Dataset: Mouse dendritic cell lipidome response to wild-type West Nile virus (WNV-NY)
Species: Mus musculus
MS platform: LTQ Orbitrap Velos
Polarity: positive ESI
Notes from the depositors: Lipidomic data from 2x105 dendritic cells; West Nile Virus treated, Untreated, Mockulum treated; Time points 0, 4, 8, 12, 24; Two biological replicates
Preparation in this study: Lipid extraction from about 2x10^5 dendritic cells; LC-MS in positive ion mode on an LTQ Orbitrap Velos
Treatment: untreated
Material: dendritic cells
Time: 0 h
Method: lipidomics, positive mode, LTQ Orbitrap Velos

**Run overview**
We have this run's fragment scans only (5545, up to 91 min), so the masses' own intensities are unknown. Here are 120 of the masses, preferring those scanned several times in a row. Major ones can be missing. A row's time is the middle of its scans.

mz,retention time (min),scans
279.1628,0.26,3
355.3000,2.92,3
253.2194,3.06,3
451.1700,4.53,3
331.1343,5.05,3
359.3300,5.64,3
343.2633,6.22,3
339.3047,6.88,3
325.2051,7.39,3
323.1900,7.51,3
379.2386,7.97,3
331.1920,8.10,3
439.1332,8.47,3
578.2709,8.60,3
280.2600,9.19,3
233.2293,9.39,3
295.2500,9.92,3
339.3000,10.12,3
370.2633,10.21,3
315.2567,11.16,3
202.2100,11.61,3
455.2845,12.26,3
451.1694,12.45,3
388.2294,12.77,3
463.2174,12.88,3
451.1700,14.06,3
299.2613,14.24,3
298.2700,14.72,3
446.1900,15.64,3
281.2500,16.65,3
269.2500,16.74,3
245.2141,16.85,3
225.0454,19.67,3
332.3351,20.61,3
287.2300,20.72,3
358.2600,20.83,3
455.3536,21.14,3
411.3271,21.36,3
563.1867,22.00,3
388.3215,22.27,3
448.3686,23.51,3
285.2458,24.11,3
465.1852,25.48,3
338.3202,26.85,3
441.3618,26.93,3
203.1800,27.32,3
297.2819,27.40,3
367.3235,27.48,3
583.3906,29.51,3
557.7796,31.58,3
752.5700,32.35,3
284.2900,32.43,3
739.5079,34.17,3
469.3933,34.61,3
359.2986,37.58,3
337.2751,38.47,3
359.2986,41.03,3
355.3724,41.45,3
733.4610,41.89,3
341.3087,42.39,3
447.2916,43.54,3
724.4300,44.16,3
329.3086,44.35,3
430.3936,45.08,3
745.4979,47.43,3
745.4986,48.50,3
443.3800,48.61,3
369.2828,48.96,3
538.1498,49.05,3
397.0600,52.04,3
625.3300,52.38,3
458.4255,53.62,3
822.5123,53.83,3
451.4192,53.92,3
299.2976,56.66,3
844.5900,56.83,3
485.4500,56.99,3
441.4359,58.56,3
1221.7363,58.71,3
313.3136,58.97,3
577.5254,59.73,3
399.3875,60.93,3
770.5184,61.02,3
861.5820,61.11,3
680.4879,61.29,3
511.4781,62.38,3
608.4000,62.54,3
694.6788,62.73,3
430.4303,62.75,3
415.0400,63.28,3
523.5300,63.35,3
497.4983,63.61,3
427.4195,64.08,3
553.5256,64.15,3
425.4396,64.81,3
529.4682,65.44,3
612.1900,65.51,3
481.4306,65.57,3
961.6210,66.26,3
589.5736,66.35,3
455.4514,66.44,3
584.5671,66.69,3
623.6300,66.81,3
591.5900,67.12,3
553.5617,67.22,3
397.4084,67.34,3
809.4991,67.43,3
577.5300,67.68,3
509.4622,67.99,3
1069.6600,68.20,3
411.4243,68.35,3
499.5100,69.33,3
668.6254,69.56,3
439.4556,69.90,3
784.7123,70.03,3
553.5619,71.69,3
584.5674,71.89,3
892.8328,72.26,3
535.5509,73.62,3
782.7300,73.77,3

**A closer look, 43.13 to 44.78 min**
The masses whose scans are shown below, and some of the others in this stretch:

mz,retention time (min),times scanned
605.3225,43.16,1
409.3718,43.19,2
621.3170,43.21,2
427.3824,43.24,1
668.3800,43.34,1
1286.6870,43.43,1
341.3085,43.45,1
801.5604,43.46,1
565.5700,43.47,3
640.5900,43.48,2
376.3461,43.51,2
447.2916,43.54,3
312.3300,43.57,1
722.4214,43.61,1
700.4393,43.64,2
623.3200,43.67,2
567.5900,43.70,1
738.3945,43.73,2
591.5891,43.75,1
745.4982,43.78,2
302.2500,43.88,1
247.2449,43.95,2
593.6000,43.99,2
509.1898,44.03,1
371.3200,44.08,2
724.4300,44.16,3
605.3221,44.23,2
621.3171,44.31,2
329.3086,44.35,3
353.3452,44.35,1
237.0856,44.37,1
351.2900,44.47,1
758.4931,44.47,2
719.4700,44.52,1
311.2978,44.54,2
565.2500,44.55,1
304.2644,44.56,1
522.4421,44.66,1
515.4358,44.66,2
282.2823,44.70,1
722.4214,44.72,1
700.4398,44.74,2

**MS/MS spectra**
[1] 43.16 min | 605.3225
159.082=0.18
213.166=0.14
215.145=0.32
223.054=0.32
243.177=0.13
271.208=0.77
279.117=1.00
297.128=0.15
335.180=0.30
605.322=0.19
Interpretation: [M+H]+ of C33H50O6P2: Bis (2,4-di-tert-butylphenyl) pentaerythritol diphosphite, CC(C)(C)c1ccc(OP2OCC3(CO2)COP(Oc2ccc(C(C)(C)C)cc2C(C)(C)C)OC3)c(C(C)(C)C)c1, or an isomer much like it.
Annotated peaks: m/z 605.322 precursor; m/z 271.208 C19H27O+; m/z 243.177 C17H23O+; m/z 215.145 C15H19O+; m/z 213.166 C16H21+; m/z 159.082 C11H11O+
Ranked candidates for C33H50O6P2 [M+H]+: Bis (2,4-di-tert-butylphenyl) pentaerythritol diphosphite, CC(C)(C)c1ccc(OP2OCC3(CO2)COP(Oc2ccc(C(C)(C)C)cc2C(C)(C)C)OC3)c(C(C)(C)C)c1, p=0.41; none of these, p=0.59

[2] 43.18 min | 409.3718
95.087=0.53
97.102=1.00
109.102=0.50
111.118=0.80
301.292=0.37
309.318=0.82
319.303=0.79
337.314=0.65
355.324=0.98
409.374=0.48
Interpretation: Ion formula C26H49O3+; adduct and structure open.
Annotated peaks: m/z 409.374 precursor; m/z 355.324 C22H43O3+ (C4H6 lost); m/z 337.314 C22H41O2+ (C4H8O lost); m/z 319.303 C22H39O+ (C4H10O2 lost); m/z 309.318 C21H41O+ (C5H8O2 lost); m/z 111.118 C8H15+; m/z 109.102 C8H13+; m/z 97.102 C7H13+; m/z 95.087 C7H11+

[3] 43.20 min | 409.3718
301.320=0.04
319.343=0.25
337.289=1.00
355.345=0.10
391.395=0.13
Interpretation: Ion formula C26H49O3+; adduct and structure open. This scan alone may not settle the call. Some main peaks are unassigned, so the spectrum may be mixed.

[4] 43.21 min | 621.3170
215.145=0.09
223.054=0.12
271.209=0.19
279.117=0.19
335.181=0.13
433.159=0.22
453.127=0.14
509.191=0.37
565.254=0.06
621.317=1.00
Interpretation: C33H51O7P2+; most likely C33H50O7P2 as [M+H]+. No structure assigned. Likely class: Benzene and substituted derivatives.
Annotated peaks: m/z 621.317 precursor; m/z 565.254 C29H43O7P2+ (C4H8 lost); m/z 509.191 C25H35O7P2+ (C8H16 lost); m/z 453.127 C21H27O7P2+ (C12H24 lost); m/z 433.159 C19H31O7P2+ (C14H20 lost); m/z 271.209 C19H27O+; m/z 215.145 C15H19O+

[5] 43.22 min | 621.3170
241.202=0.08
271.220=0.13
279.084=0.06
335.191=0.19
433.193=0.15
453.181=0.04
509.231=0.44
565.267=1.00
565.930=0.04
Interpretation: Ion formula C33H51O7P2+; adduct and structure open. This scan alone may not settle the call.

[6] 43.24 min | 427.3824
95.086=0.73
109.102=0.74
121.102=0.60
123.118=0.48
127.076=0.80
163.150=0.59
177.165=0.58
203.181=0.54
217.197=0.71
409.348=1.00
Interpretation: Best ion formula, uncertain: C26H51O4+. This ion alone may not settle the call.
Annotated peaks: m/z 217.197 C16H25+; m/z 203.181 C15H23+; m/z 177.165 C13H21+; m/z 163.150 C12H19+; m/z 127.076 C7H11O2+; m/z 123.118 C9H15+; m/z 121.102 C9H13+; m/z 109.102 C8H13+; m/z 95.086 C7H11+

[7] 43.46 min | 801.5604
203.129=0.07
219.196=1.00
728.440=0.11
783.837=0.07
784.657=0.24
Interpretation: Best ion formula, uncertain: C48H73N4O6+. This ion alone may not settle the call.

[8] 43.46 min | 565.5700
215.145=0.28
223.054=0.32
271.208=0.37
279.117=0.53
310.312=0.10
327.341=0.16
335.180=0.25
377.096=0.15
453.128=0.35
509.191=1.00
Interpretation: Best ion formula, uncertain: C36H73N2O2+.

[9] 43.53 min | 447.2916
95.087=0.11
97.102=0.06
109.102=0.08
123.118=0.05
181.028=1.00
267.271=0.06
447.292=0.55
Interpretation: C23H44O6P+; most likely C23H43O6P as [M+H]+. No structure assigned.
Annotated peaks: m/z 447.292 precursor; m/z 267.271 C18H35O+ (C5H9O5P lost); m/z 181.028 C5H10O5P+; m/z 123.118 C9H15+; m/z 109.102 C8H13+; m/z 97.102 C7H13+; m/z 95.087 C7H11+
Ranked candidates for C23H43O6P [M+H]+: CCCCCCCCCCCCCCCCCC(=O)OCC12COP(=O)(OC1)OC2 (in silico), p=0.17; none of these, p=0.83

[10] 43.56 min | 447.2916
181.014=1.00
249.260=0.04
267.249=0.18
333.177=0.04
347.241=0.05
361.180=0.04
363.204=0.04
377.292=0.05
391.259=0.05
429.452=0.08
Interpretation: Best ion formula, uncertain: C23H44O6P+. This scan alone may not settle the call.

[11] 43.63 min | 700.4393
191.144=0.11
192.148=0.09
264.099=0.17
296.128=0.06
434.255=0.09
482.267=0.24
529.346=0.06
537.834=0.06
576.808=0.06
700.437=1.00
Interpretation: Tentatively Antioxidant TH-1790, Cc1cc(C(C)(C)C)c(O)c(C)c1Cn1c(=O)n(Cc2c(C)cc(C(C)(C)C)c(O)c2C)c(=O)n(Cc2c(C)cc(C(C)(C)C)c(O)c2C)c1=O (C42H57N3O6, [M+H]+). This ion alone may not settle the call.
Annotated peaks: m/z 700.437 precursor; m/z 482.267 C27H36N3O5+; m/z 264.099 C12H14N3O4+; m/z 191.144 C13H19O+

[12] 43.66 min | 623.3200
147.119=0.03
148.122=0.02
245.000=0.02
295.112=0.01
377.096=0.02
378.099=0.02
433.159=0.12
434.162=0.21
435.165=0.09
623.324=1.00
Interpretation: Best ion formula, uncertain: C33H51O7P2+. The selected precursor is its M+2 isotope peak.

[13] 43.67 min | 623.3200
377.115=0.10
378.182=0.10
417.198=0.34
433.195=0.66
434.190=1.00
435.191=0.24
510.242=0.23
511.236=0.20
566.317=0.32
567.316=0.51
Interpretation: Best ion formula, uncertain: C33H51O7P2+. The selected precursor is its M+2 isotope peak.

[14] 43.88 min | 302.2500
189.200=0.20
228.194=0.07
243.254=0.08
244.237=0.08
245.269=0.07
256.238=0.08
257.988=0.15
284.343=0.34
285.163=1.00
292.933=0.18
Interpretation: Best ion formula, uncertain: C18H33NNaO+. This ion alone may not settle the call. Some main peaks are unassigned, so the spectrum may be mixed.

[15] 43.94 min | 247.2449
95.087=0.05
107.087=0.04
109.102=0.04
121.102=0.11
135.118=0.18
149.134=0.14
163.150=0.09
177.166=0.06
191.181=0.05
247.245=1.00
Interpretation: Ion formula C18H31+; adduct and structure open.
Annotated peaks: m/z 247.245 precursor; m/z 191.181 C14H23+ (C4H8 lost); m/z 177.166 C13H21+ (C5H10 lost); m/z 163.150 C12H19+ (C6H12 lost); m/z 149.134 C11H17+ (C7H14 lost); m/z 135.118 C10H15+ (C8H16 lost); m/z 121.102 C9H13+ (C9H18 lost); m/z 109.102 C8H13+ (C10H18 lost); m/z 107.087 C8H11+ (C10H20 lost); m/z 95.087 C7H11+ (C11H20 lost)

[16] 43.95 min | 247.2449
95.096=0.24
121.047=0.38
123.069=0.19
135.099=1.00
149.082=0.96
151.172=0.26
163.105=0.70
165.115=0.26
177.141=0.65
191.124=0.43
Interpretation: Ion formula C18H31+; adduct and structure open. This scan alone may not settle the call. Some main peaks are unassigned, so the spectrum may be mixed.

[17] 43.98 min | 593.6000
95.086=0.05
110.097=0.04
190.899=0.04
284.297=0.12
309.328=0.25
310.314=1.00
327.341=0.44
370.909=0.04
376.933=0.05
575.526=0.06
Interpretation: Likely CCCCCCCCCCCCCCCCCC(=O)NCCNC(=O)CCCCCCCCCCCCCCCCC or a close isomer (C38H76N2O2, [M+H]+).
Annotated peaks: m/z 327.341 C20H43N2O+; m/z 310.314 C20H40NO+; m/z 309.328 C20H41N2+; m/z 284.297 C18H38NO+; m/z 110.097 C7H12N+; m/z 95.086 C7H11+

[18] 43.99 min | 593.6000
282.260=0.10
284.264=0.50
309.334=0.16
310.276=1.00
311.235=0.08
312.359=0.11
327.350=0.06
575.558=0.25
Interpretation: Likely CCCCCCCCCCCCCCCCCC(=O)NCCNC(=O)CCCCCCCCCCCCCCCCC or a close isomer (C38H76N2O2, [M+H]+). This scan alone may not settle the call.
Annotated peaks: m/z 310.276 C19H36NO2+; m/z 284.264 C17H34NO2+

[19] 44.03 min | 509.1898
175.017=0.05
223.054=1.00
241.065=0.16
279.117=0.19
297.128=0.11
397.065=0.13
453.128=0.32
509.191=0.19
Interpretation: Likely metal adduct ion.

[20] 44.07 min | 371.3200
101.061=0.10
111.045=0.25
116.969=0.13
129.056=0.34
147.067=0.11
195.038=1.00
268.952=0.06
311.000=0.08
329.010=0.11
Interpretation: Ion formula C22H43O4+; adduct and structure open. Some main peaks are unassigned, so the spectrum may be mixed.

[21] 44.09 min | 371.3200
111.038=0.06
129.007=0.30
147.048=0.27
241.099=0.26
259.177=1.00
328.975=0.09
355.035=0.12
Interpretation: Ion formula C22H43O4+; adduct and structure open. This scan alone may not settle the call. Some main peaks are unassigned, so the spectrum may be mixed.

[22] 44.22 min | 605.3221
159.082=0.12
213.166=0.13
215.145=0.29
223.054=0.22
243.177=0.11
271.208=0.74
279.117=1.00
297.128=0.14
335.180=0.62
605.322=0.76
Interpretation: [M+H]+ of C33H50O6P2: Bis (2,4-di-tert-butylphenyl) pentaerythritol diphosphite, CC(C)(C)c1ccc(OP2OCC3(CO2)COP(Oc2ccc(C(C)(C)C)cc2C(C)(C)C)OC3)c(C(C)(C)C)c1, or an isomer much like it.
Annotated peaks: m/z 605.322 precursor; m/z 271.208 C19H27O+; m/z 243.177 C17H23O+; m/z 215.145 C15H19O+; m/z 213.166 C16H21+; m/z 159.082 C11H11O+
Ranked candidates for C33H50O6P2 [M+H]+: Bis (2,4-di-tert-butylphenyl) pentaerythritol diphosphite, CC(C)(C)c1ccc(OP2OCC3(CO2)COP(Oc2ccc(C(C)(C)C)cc2C(C)(C)C)OC3)c(C(C)(C)C)c1, p=0.41; none of these, p=0.59

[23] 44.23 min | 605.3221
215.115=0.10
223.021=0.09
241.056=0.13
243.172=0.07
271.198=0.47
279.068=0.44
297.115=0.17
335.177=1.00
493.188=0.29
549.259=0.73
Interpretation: Likely Bis (2,4-di-tert-butylphenyl) pentaerythritol diphosphite, CC(C)(C)c1ccc(OP2OCC3(CO2)COP(Oc2ccc(C(C)(C)C)cc2C(C)(C)C)OC3)c(C(C)(C)C)c1 (C33H50O6P2, [M+H]+). This scan alone may not settle the call.
Annotated peaks: m/z 549.259 C29H43O6P2+ (C4H8 lost)
Ranked candidates for C33H50O6P2 [M+H]+: Bis (2,4-di-tert-butylphenyl) pentaerythritol diphosphite, CC(C)(C)c1ccc(OP2OCC3(CO2)COP(Oc2ccc(C(C)(C)C)cc2C(C)(C)C)OC3)c(C(C)(C)C)c1, p=0.73; none of these, p=0.27

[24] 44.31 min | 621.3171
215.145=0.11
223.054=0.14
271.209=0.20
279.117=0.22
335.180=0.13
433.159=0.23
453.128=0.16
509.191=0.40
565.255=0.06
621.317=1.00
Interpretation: C33H51O7P2+; most likely C33H50O7P2 as [M+H]+. No structure assigned.
Annotated peaks: m/z 621.317 precursor; m/z 565.255 C29H43O7P2+ (C4H8 lost); m/z 509.191 C25H35O7P2+ (C8H16 lost); m/z 453.128 C21H27O7P2+ (C12H24 lost); m/z 433.159 C19H31O7P2+ (C14H20 lost); m/z 271.209 C19H27O+; m/z 215.145 C15H19O+

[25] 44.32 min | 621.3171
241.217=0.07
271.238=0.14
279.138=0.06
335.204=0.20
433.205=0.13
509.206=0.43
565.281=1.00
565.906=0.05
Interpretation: Ion formula C33H51O7P2+; adduct and structure open. This scan alone may not settle the call.

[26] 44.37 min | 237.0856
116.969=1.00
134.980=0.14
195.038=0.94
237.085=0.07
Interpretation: Probably not a sample metabolite as such: calcium adduct ion, CaC8H21O3S+. This scan alone may not settle the call.

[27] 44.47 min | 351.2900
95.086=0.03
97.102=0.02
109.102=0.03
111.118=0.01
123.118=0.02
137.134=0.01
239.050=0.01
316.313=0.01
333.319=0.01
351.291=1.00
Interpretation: Best ion formula, uncertain: C20H40NaO3+.
Annotated peaks: m/z 351.291 precursor; m/z 137.134 C10H17+; m/z 123.118 C9H15+; m/z 111.118 C8H15+; m/z 109.102 C8H13+; m/z 97.102 C7H13+; m/z 95.086 C7H11+
Ranked candidates for C20H40O3 [M+Na]+: Glycol stearate, CCCCCCCCCCCCCCCCCC(=O)OCCO, p=0.35; none of these, p=0.65

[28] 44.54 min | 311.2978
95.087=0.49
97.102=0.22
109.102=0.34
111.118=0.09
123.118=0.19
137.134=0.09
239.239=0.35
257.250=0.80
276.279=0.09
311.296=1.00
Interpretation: Ion formula C20H39O2+; adduct and structure open.
Annotated peaks: m/z 311.296 precursor; m/z 257.250 C16H33O2+ (C4H6 lost); m/z 239.239 C16H31O+ (C4H8O lost); m/z 137.134 C10H17+ (C10H22O2 lost); m/z 123.118 C9H15+ (C11H24O2 lost); m/z 111.118 C8H15+; m/z 109.102 C8H13+; m/z 97.102 C7H13+; m/z 95.087 C7H11+

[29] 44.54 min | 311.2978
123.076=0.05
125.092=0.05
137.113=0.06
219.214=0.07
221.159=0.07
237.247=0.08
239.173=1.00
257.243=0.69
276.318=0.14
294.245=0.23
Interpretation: Ion formula C20H39O2+; adduct and structure open. This scan alone may not settle the call. Some main peaks are unassigned, so the spectrum may be mixed.

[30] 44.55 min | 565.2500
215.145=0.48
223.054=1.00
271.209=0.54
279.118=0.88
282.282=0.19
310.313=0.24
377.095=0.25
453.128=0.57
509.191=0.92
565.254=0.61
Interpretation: Best ion formula, uncertain: C29H43O7P2+.
Annotated peaks: m/z 565.254 precursor; m/z 509.191 C25H35O7P2+ (C4H8 lost); m/z 453.128 C21H27O7P2+ (C8H16 lost); m/z 377.095 C15H23O7P2+ (C14H20 lost); m/z 271.209 C19H27O+; m/z 215.145 C15H19O+

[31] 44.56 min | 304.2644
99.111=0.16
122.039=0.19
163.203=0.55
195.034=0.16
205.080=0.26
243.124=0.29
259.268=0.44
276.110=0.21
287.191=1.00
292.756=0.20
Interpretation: Ion formula C18H35NNaO+; adduct and structure open. This ion alone may not settle the call.

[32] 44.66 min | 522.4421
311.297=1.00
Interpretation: Ion formula C28H60NO7+; adduct and structure open.

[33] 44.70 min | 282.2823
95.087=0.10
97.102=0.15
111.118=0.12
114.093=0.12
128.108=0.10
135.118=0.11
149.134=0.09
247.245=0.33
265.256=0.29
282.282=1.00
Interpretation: Likely the lipid FA 18:1 amide (C18H35NO, [M+H]+).
Annotated peaks: m/z 282.282 precursor; m/z 265.256 C18H33O+ (NH3 lost); m/z 247.245 C18H31+ (H2O + NH3 lost); m/z 149.134 C11H17+; m/z 135.118 C10H15+; m/z 128.108 C7H14NO+ (C11H22 lost); m/z 114.093 C6H12NO+ (C12H24 lost); m/z 111.118 C8H15+ (C10H21NO lost); m/z 97.102 C7H13+ (C11H23NO lost); m/z 95.087 C7H11+ (C11H25NO lost)

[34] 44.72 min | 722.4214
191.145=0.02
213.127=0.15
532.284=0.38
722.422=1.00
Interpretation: C42H57N3NaO6+; most likely C42H57N3O6 as [M+Na]+. No structure assigned.

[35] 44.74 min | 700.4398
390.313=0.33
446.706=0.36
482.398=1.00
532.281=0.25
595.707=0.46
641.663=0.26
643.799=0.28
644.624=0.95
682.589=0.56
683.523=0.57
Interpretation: Elutes with scan 34, and the two masses fit one molecule, C42H57N3O6, as [M+Na]+ there and [M+H]+ here. The ion is then C42H58N3O6+.

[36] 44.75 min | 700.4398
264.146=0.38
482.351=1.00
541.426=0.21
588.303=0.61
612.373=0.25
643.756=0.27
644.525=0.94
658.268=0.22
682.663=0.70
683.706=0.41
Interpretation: Elutes with scan 34, and together they fit one molecule, C42H57N3O6, as [M+Na]+ there and [M+H]+ here. That would make the ion C42H58N3O6+.

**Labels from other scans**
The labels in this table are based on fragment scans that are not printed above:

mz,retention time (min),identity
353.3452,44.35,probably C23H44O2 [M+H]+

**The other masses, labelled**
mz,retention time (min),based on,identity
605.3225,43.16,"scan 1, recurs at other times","Bis (2,4-di-tert-butylphenyl) pentaerythritol diphosphite or an isomer, C33H50O6P2 [M+H]+, usually a lab contaminant (perhaps background, or a peak's tail)"
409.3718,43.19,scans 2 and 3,C26H49O3+
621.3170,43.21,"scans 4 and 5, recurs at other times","probably C33H50O7P2 [M+H]+ (perhaps background, or a peak's tail)"
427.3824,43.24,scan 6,tentatively C26H51O4+
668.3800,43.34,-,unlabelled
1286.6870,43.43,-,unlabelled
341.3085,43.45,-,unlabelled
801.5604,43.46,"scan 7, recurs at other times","tentatively C48H73N4O6+ (perhaps background, or a peak's tail)"
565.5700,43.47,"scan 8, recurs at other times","tentatively C36H73N2O2+ (perhaps background, or a peak's tail)"
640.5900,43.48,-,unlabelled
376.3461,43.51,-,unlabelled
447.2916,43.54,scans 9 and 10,probably C23H43O6P [M+H]+
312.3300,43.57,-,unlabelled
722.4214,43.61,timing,"probably [M+Na]+ of the molecule that gives 700.4393 (tentatively Antioxidant TH-1790), usually a lab contaminant"
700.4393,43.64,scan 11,"tentatively Antioxidant TH-1790, C42H57N3O6 [M+H]+, usually a lab contaminant"
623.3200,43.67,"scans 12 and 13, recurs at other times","perhaps an isotope peak of C33H51O7P2+ (perhaps background, or a peak's tail)"
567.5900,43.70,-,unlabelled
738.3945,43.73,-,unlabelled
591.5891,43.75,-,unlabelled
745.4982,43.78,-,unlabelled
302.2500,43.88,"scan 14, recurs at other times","tentatively C18H33NNaO+ (the spectrum may be mixed) (perhaps background, or a peak's tail)"
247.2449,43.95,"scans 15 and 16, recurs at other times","C18H31+ (perhaps background, or a peak's tail)"
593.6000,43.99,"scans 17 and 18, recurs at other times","likely CCCCCCCCCCCCCCCCCC(=O)NCCNC(=O)CCCCCCCCCCCCCCCCC or an isomer, C38H76N2O2 [M+H]+, usually a lab contaminant (perhaps background, or a peak's tail)"
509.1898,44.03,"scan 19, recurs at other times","probably a metal adduct ion (perhaps background, or a peak's tail)"
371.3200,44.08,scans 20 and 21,probably C22H43O4+ (the spectrum may be mixed)
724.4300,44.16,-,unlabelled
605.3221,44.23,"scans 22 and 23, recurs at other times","Bis (2,4-di-tert-butylphenyl) pentaerythritol diphosphite or an isomer, C33H50O6P2 [M+H]+, usually a lab contaminant (perhaps background, or a peak's tail)"
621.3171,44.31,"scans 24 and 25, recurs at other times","probably C33H50O7P2 [M+H]+ (perhaps background, or a peak's tail)"
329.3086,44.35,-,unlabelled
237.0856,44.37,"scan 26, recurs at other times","probably a calcium adduct ion (perhaps background, or a peak's tail)"
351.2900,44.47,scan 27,tentatively C20H40NaO3+
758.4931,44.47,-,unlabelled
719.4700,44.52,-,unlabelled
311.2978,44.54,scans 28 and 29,C20H39O2+
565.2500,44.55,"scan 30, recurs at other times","tentatively C29H43O7P2+ (perhaps background, or a peak's tail)"
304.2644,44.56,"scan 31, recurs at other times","probably C18H35NNaO+ (perhaps background, or a peak's tail)"
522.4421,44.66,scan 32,probably C28H60NO7+
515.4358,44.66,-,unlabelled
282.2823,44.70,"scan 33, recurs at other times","likely FA 18:1 amide, C18H35NO [M+H]+, usually a lab contaminant (perhaps background, or a peak's tail)"
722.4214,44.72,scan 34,probably C42H57N3O6 [M+Na]+
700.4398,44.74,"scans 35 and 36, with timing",probably [M+H]+ of the molecule that gives 722.4214 (C42H57N3O6)

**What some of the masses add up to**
- At 43.64 min, 2 masses probably come from one molecule, tentatively Antioxidant TH-1790 (C42H57N3O6), usually a lab contaminant: 700.4393 [M+H]+ and 722.4214 [M+Na]+.
- At 44.72 min, 2 masses probably come from one molecule, C42H57N3O6: 722.4214 [M+Na]+ and 700.4398 [M+H]+.